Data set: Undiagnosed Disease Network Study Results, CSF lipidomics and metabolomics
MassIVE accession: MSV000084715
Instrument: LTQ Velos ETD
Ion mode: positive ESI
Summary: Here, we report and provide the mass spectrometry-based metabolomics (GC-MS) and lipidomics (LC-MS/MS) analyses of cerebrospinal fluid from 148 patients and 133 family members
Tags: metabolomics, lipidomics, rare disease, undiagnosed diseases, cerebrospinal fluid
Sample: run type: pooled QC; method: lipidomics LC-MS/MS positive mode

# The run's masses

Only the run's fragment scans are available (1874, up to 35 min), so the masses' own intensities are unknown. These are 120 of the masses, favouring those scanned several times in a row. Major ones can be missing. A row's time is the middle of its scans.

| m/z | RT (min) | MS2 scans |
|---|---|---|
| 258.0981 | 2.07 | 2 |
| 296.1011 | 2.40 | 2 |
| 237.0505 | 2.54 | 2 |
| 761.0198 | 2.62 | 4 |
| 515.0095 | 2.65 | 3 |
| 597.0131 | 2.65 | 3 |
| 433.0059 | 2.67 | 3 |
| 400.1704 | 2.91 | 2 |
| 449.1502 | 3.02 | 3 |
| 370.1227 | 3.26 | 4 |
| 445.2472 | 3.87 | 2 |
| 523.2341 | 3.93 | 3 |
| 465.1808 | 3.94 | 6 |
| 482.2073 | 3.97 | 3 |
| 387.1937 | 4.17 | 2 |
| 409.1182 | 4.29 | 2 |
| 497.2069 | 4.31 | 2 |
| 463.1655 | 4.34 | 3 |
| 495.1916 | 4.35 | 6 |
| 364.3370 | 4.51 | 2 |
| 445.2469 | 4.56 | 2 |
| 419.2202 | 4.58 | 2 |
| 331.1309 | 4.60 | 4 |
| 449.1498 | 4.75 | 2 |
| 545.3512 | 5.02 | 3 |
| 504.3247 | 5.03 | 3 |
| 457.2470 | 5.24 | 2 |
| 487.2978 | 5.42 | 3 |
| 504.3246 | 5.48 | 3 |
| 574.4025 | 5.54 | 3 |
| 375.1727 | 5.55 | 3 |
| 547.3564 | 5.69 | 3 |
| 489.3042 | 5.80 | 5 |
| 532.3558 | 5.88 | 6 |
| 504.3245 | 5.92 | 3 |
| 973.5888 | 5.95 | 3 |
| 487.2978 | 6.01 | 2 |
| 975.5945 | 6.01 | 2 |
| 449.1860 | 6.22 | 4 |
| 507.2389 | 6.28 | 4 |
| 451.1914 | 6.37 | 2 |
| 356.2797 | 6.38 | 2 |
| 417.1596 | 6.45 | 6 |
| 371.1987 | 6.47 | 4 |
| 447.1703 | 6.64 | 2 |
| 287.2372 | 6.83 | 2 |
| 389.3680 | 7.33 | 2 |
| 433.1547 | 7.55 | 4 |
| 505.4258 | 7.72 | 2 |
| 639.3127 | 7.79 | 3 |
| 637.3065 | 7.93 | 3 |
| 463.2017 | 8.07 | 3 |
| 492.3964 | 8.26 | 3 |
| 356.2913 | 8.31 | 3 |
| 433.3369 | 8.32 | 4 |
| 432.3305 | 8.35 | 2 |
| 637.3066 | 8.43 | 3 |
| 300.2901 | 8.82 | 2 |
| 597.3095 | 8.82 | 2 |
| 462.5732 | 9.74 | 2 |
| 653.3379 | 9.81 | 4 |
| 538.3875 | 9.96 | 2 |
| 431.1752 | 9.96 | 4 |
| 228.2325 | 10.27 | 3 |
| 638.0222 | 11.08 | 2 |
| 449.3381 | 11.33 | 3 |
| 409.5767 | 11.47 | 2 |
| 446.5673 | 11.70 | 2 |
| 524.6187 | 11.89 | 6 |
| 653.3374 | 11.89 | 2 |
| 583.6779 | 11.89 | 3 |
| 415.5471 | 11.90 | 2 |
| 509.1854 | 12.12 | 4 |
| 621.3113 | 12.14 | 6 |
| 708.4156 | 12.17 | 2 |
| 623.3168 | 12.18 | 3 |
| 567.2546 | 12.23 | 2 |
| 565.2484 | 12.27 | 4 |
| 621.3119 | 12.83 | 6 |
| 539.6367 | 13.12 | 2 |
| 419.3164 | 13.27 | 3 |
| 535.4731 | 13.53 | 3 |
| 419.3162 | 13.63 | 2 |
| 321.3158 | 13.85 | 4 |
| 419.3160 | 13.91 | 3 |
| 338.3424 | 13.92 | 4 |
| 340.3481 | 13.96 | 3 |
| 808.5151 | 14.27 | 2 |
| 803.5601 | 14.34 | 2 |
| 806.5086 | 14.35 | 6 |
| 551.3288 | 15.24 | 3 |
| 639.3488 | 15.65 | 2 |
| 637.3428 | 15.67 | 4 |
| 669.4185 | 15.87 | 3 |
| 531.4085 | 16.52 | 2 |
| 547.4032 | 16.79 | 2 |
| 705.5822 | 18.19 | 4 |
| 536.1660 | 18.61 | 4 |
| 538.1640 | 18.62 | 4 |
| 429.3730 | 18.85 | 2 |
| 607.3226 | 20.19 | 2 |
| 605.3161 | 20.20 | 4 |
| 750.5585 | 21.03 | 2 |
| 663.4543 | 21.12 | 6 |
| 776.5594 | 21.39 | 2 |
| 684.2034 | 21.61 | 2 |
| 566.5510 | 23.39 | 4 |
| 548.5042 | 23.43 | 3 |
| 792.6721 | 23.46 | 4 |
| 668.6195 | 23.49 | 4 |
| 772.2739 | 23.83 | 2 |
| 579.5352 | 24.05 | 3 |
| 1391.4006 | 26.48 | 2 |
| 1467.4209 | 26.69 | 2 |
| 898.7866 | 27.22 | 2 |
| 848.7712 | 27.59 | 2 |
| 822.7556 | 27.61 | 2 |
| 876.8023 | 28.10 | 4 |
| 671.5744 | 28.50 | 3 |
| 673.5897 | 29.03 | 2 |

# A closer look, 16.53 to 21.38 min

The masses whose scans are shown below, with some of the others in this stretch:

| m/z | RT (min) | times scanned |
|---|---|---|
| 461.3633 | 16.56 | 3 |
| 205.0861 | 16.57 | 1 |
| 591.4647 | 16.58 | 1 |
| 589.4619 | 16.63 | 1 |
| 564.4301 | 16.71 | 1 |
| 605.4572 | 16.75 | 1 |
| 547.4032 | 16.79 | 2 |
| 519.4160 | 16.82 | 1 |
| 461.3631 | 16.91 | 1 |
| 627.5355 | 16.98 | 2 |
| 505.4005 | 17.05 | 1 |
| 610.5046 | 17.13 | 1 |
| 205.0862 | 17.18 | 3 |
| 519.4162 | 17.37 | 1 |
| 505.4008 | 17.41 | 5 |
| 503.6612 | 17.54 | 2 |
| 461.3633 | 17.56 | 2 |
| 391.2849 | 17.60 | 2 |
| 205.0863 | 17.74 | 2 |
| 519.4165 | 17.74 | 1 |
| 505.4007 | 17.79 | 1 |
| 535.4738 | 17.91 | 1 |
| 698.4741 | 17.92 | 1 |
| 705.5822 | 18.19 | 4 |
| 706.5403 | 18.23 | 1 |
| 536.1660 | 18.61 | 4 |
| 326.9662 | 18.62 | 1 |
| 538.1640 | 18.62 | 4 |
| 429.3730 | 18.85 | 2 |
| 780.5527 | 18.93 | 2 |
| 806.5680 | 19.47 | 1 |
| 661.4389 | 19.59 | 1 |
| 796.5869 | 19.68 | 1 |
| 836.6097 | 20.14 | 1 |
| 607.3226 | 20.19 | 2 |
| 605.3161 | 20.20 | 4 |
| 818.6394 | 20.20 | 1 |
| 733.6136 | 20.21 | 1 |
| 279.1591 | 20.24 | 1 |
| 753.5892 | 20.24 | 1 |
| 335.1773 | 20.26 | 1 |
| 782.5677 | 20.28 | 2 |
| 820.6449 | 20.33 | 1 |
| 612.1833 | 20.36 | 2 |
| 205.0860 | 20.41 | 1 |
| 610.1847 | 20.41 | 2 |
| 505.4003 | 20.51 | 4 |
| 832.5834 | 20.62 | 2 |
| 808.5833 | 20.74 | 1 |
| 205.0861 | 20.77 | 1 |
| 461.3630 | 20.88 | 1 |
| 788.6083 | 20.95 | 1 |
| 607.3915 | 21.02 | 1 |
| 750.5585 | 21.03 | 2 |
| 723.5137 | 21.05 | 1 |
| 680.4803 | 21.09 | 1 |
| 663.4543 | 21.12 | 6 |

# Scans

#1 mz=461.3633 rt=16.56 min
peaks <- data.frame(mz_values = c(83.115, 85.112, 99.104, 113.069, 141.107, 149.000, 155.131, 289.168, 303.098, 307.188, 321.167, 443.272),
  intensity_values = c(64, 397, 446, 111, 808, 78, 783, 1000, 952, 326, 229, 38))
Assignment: Best ion formula, uncertain: C29H49O4+. This scan alone may not settle the call. Much of the strong signal is not assigned to this ion.

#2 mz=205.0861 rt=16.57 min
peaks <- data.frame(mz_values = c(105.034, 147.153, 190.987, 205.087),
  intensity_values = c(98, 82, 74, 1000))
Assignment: Best ion formula, uncertain: C12H13O3+.

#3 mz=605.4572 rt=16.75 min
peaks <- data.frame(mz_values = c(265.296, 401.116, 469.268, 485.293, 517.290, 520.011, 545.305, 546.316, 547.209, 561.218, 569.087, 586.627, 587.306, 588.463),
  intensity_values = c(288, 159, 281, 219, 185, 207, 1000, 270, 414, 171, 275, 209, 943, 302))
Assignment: Best ion formula, uncertain: C40H61O4+.

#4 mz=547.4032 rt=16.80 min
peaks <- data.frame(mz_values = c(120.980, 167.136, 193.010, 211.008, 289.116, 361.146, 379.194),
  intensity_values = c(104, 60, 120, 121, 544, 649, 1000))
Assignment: Best ion formula, uncertain: C30H59O6S+. This scan alone may not settle the call. Much of the strong signal is not assigned to this ion.

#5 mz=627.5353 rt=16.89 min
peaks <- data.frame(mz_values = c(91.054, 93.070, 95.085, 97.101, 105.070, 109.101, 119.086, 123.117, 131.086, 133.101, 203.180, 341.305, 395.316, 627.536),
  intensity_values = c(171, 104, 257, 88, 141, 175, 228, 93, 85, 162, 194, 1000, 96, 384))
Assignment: Peaks explained: 341.305 C21H41O3+, 119.086 C9H11+, 95.085 C7H11+. Best ion formula, uncertain: C41H71O4+.

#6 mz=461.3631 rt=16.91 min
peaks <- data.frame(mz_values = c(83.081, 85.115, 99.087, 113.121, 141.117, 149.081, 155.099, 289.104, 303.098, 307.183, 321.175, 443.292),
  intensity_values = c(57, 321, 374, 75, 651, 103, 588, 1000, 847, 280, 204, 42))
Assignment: Best ion formula, uncertain: C29H49O4+. This scan alone may not settle the call. Much of the strong signal is not assigned to this ion.

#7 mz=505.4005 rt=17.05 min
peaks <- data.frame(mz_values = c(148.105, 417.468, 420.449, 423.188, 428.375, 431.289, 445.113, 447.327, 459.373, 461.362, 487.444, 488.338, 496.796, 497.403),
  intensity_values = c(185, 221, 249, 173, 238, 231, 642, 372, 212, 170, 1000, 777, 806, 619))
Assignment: Best ion formula, uncertain: C30H53N2O4+. This scan alone may not settle the call. Much of the strong signal is not assigned to this ion.

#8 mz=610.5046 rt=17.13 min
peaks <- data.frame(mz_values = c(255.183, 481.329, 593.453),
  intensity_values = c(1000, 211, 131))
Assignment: Best ion formula, uncertain: C36H68NO6+.

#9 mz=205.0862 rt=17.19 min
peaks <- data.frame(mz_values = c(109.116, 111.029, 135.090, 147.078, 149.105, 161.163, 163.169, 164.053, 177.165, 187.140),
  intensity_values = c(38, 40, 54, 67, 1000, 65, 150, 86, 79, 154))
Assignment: Best ion formula, uncertain: C12H13O3+. This scan alone may not settle the call. Much of the strong signal is not assigned to this ion.

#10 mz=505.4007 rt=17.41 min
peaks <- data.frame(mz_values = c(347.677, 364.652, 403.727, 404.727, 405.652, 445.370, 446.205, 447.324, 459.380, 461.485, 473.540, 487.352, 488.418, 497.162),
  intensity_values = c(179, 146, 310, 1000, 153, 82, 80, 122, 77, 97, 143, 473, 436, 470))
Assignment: Best ion formula, uncertain: C30H53N2O4+. This scan alone may not settle the call.

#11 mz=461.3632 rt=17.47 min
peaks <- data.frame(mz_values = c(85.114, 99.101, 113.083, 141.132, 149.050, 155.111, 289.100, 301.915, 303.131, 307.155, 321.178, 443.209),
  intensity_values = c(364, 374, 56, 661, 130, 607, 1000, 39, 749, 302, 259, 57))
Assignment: Composition C29H49O4+; not identified further. This scan alone may not settle the call. Much of the strong signal is not assigned to this ion.

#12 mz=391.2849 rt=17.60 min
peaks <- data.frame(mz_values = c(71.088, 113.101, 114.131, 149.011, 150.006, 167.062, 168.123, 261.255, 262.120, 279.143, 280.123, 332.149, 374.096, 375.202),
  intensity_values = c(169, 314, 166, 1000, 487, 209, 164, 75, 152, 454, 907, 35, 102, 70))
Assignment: Best ion formula, uncertain: C24H39O4+. This scan alone may not settle the call. Much of the strong signal is not assigned to this ion.

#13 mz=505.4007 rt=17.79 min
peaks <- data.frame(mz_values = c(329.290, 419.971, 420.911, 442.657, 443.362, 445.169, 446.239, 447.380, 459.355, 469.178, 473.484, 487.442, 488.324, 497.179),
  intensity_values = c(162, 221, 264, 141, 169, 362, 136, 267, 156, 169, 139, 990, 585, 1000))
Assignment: Best ion formula, uncertain: C30H53N2O4+. This scan alone may not settle the call. Much of the strong signal is not assigned to this ion.

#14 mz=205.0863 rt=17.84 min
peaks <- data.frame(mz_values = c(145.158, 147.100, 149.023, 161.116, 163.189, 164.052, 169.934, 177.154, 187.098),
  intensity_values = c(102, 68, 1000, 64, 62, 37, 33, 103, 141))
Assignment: Composition C12H13O3+; not identified further. This scan alone may not settle the call.

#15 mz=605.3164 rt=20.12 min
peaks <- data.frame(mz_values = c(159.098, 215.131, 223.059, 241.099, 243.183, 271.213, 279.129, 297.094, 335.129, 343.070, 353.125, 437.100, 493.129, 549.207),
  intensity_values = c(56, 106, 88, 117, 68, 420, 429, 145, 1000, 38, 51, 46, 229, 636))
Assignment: Composition C33H51O6P2+; not identified further. This scan alone may not settle the call.

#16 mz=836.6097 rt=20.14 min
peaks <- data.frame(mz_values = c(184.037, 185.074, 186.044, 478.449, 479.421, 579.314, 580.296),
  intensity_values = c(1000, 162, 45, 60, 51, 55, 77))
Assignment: Best ion formula, uncertain: C44H86NO13+. This scan alone may not settle the call.

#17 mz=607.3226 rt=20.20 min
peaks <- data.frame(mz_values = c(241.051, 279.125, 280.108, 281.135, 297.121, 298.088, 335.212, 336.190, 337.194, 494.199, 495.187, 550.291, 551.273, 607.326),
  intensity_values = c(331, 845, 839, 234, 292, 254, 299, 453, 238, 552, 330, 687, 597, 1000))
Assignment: Best ion formula, uncertain: C33H51O6P2+. The selected precursor is its M+2 isotope peak.

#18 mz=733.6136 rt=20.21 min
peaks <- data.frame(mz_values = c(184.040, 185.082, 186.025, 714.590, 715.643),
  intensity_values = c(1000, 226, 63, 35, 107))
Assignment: Best ion formula, uncertain: C42H86O7P+. This scan alone may not settle the call. Much of the strong signal is not assigned to this ion.

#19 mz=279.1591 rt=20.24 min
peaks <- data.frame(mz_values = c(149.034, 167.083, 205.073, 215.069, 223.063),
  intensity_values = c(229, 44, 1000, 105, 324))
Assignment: Composition C16H23O4+; not identified further. This scan alone may not settle the call. Much of the strong signal is not assigned to this ion.

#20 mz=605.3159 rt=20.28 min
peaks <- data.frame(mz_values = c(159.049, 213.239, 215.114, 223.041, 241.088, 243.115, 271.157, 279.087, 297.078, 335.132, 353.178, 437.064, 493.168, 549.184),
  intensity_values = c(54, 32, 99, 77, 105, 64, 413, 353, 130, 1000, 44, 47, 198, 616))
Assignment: Composition C33H51O6P2+; not identified further. This scan alone may not settle the call.

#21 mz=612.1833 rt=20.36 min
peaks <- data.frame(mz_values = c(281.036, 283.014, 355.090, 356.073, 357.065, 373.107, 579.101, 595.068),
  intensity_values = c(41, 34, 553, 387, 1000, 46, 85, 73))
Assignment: Formula candidates: C29H30N3O12+, score 0.18. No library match.

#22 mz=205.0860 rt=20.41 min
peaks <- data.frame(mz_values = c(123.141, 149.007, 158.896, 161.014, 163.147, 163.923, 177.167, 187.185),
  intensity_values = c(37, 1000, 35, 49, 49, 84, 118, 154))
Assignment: Best ion formula, uncertain: C12H13O3+. Much of the strong signal is not assigned to this ion.

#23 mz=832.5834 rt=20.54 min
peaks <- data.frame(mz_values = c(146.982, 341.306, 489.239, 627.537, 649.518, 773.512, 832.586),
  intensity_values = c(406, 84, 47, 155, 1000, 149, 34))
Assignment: Losses from the precursor: C3H9N to 773.512. Fragment formulas: 773.512 C43H75NaO8P+, 627.537 C41H71O4+, 489.239 C25H39NaO6P+, 341.306 C21H41O3+, 146.982 C2H5NaO4P+. Tentatively the lipid PC 38:4 (C46H84NO8P, [M+Na]+).

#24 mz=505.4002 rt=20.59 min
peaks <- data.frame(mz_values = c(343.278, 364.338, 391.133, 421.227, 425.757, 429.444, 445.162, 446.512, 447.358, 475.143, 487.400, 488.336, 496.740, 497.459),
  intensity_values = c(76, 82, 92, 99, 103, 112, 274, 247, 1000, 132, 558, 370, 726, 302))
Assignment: Best ion formula, uncertain: C30H53N2O4+. This scan alone may not settle the call.

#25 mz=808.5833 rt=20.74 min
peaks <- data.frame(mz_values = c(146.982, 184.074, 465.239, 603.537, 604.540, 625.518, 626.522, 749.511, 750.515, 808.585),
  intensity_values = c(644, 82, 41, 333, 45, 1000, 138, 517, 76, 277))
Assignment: Losses from the precursor: C3H9N to 749.511. Composition C44H84NNaO8P+; not identified further.

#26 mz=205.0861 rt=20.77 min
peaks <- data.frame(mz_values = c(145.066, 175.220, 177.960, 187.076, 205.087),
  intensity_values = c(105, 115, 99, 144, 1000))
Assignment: Losses from the precursor: H2O to 187.076, C2H4O2 to 145.066. C12H13O3+; most likely C12H12O3 as [M+H]+. No structure assigned.

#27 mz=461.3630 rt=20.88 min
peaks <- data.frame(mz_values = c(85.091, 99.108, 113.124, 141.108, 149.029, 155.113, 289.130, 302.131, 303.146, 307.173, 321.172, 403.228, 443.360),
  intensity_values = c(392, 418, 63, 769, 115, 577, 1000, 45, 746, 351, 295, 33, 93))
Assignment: Composition C29H49O4+; not identified further. This scan alone may not settle the call. Much of the strong signal is not assigned to this ion.

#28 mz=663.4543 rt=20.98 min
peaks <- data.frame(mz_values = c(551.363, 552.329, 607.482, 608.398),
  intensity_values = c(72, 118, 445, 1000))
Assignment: Best ion formula, uncertain: C42H64O4P+. This scan alone may not settle the call.
Ranked candidates for C42H63O4P [M+H]+: Tris(2,4-di-tert-butylphenyl)phosphate, CC(C)(C)c1ccc(OP(=O)(Oc2ccc(C(C)(C)C)cc2C(C)(C)C)Oc2ccc(C(C)(C)C)cc2C(C)(C)C)c(C(C)(C)C)c1 (0.33) | none of these (0.67)

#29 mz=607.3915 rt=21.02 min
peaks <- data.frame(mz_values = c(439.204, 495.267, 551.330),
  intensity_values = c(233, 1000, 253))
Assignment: Losses from the precursor: C4H8 to 551.330. Assigned ions: 551.330 C34H48O4P+, 495.267 C30H40O4P+, 439.204 C26H32O4P+. C38H56O4P+; most likely C38H55O4P as [M+H]+. No structure assigned. Class: Organic phosphoric acids and derivatives.
Ranked candidates for C38H55O4P [M+H]+: CC(C)(C)c1ccc(OP(=O)(Oc2ccc(C(C)(C)C)cc2C(C)(C)C)Oc2ccc(C(C)(C)C)cc2C(C)(C)C)cc1 (in silico) (0.16) | (2-tert-butylphenyl) bis(2,4-ditert-butylphenyl) phosphate, CC(C)(C)c1ccc(OP(=O)(Oc2ccccc2C(C)(C)C)Oc2ccc(C(C)(C)C)cc2C(C)(C)C)c(C(C)(C)C)c1 (0.04) | none of these (0.80)

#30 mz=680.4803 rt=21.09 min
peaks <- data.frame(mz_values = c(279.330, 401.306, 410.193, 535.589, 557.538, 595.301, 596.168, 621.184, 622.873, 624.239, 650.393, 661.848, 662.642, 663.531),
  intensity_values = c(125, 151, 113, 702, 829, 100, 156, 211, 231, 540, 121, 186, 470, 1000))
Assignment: Best ion formula, uncertain: C42H67NO4P+. This ion alone may not settle the call. Much of the strong signal is not assigned to this ion.

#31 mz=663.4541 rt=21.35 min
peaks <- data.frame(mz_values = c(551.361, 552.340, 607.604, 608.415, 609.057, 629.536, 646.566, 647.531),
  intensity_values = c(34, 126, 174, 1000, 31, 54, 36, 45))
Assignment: [M+H]+ of C42H63O4P, probably Tris(2,4-di-tert-butylphenyl)phosphate, CC(C)(C)c1ccc(OP(=O)(Oc2ccc(C(C)(C)C)cc2C(C)(C)C)Oc2ccc(C(C)(C)C)cc2C(C)(C)C)c(C(C)(C)C)c1. Class: Organic phosphoric acids and derivatives. This scan alone may not settle the call.
Ranked candidates for C42H63O4P [M+H]+: Tris(2,4-di-tert-butylphenyl)phosphate, CC(C)(C)c1ccc(OP(=O)(Oc2ccc(C(C)(C)C)cc2C(C)(C)C)Oc2ccc(C(C)(C)C)cc2C(C)(C)C)c(C(C)(C)C)c1 (0.78) | none of these (0.22)

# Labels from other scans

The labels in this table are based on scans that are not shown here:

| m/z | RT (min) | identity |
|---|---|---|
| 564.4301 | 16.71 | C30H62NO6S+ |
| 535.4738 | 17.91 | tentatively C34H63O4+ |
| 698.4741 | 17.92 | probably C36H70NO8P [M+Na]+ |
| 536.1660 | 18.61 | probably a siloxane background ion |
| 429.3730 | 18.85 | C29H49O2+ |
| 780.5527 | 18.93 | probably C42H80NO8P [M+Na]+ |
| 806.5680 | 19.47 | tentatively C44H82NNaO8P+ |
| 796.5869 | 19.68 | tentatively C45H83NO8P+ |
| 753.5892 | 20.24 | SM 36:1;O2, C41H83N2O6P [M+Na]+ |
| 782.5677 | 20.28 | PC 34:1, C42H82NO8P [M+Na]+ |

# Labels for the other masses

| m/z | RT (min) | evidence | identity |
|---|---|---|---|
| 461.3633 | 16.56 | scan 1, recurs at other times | tentatively C29H49O4+ (the spectrum may be mixed) (perhaps background, or a peak's tail) |
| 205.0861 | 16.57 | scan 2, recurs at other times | tentatively C12H13O3+ (perhaps background, or a peak's tail) |
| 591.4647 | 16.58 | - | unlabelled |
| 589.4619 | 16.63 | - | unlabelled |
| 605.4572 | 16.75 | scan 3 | tentatively C40H61O4+ |
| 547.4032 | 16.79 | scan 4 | tentatively C30H59O6S+ (the spectrum may be mixed) |
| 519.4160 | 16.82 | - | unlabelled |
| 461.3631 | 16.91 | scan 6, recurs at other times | tentatively C29H49O4+ (the spectrum may be mixed) (perhaps background, or a peak's tail) |
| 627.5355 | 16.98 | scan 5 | tentatively C41H71O4+ |
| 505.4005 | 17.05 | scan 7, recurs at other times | tentatively C30H53N2O4+ (the spectrum may be mixed) (perhaps background, or a peak's tail) |
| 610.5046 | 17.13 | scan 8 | tentatively C36H68NO6+ |
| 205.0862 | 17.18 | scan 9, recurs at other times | tentatively C12H13O3+ (the spectrum may be mixed) (perhaps background, or a peak's tail) |
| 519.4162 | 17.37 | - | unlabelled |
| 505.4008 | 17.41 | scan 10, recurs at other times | tentatively C30H53N2O4+ (perhaps background, or a peak's tail) |
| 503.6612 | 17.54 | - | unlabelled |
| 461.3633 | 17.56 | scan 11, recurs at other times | probably C29H49O4+ (the spectrum may be mixed) (perhaps background, or a peak's tail) |
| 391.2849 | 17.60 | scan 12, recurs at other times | tentatively C24H39O4+ (the spectrum may be mixed) (perhaps background, or a peak's tail) |
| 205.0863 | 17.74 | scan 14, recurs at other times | probably C12H13O3+ (perhaps background, or a peak's tail) |
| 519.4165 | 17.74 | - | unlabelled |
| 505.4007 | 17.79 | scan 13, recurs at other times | tentatively C30H53N2O4+ (the spectrum may be mixed) (perhaps background, or a peak's tail) |
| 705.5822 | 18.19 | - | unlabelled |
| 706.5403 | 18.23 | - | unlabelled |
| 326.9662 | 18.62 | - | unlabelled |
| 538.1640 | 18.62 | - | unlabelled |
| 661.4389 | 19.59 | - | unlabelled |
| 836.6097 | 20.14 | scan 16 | tentatively C44H86NO13+ |
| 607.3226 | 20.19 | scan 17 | perhaps an isotope peak of C33H51O6P2+ |
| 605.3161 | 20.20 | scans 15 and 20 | probably C33H51O6P2+ |
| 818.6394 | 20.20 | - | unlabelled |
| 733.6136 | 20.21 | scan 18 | tentatively C42H86O7P+ (the spectrum may be mixed) |
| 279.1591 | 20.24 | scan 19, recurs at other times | probably C16H23O4+ (the spectrum may be mixed) (perhaps background, or a peak's tail) |
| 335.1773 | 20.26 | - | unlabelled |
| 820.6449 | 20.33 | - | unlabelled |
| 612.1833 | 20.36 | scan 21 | unlabelled |
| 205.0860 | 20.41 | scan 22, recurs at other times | tentatively C12H13O3+ (the spectrum may be mixed) (perhaps background, or a peak's tail) |
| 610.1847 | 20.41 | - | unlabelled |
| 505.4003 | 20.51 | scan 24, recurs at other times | tentatively C30H53N2O4+ (perhaps background, or a peak's tail) |
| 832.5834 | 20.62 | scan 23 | tentatively PC 38:4, C46H84NO8P [M+Na]+ |
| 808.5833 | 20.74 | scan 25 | C44H84NNaO8P+ |
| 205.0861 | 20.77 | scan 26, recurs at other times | probably C12H12O3 [M+H]+ (perhaps background, or a peak's tail) |
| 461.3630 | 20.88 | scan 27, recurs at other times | probably C29H49O4+ (the spectrum may be mixed) (perhaps background, or a peak's tail) |
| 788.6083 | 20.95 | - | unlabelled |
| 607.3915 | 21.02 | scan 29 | probably C38H55O4P [M+H]+ |
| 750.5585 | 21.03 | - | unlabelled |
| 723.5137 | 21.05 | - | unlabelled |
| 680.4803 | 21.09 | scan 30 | tentatively C42H67NO4P+ (the spectrum may be mixed) |
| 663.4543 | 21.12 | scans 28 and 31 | likely Tris(2,4-di-tert-butylphenyl)phosphate, C42H63O4P [M+H]+, usually a lab contaminant |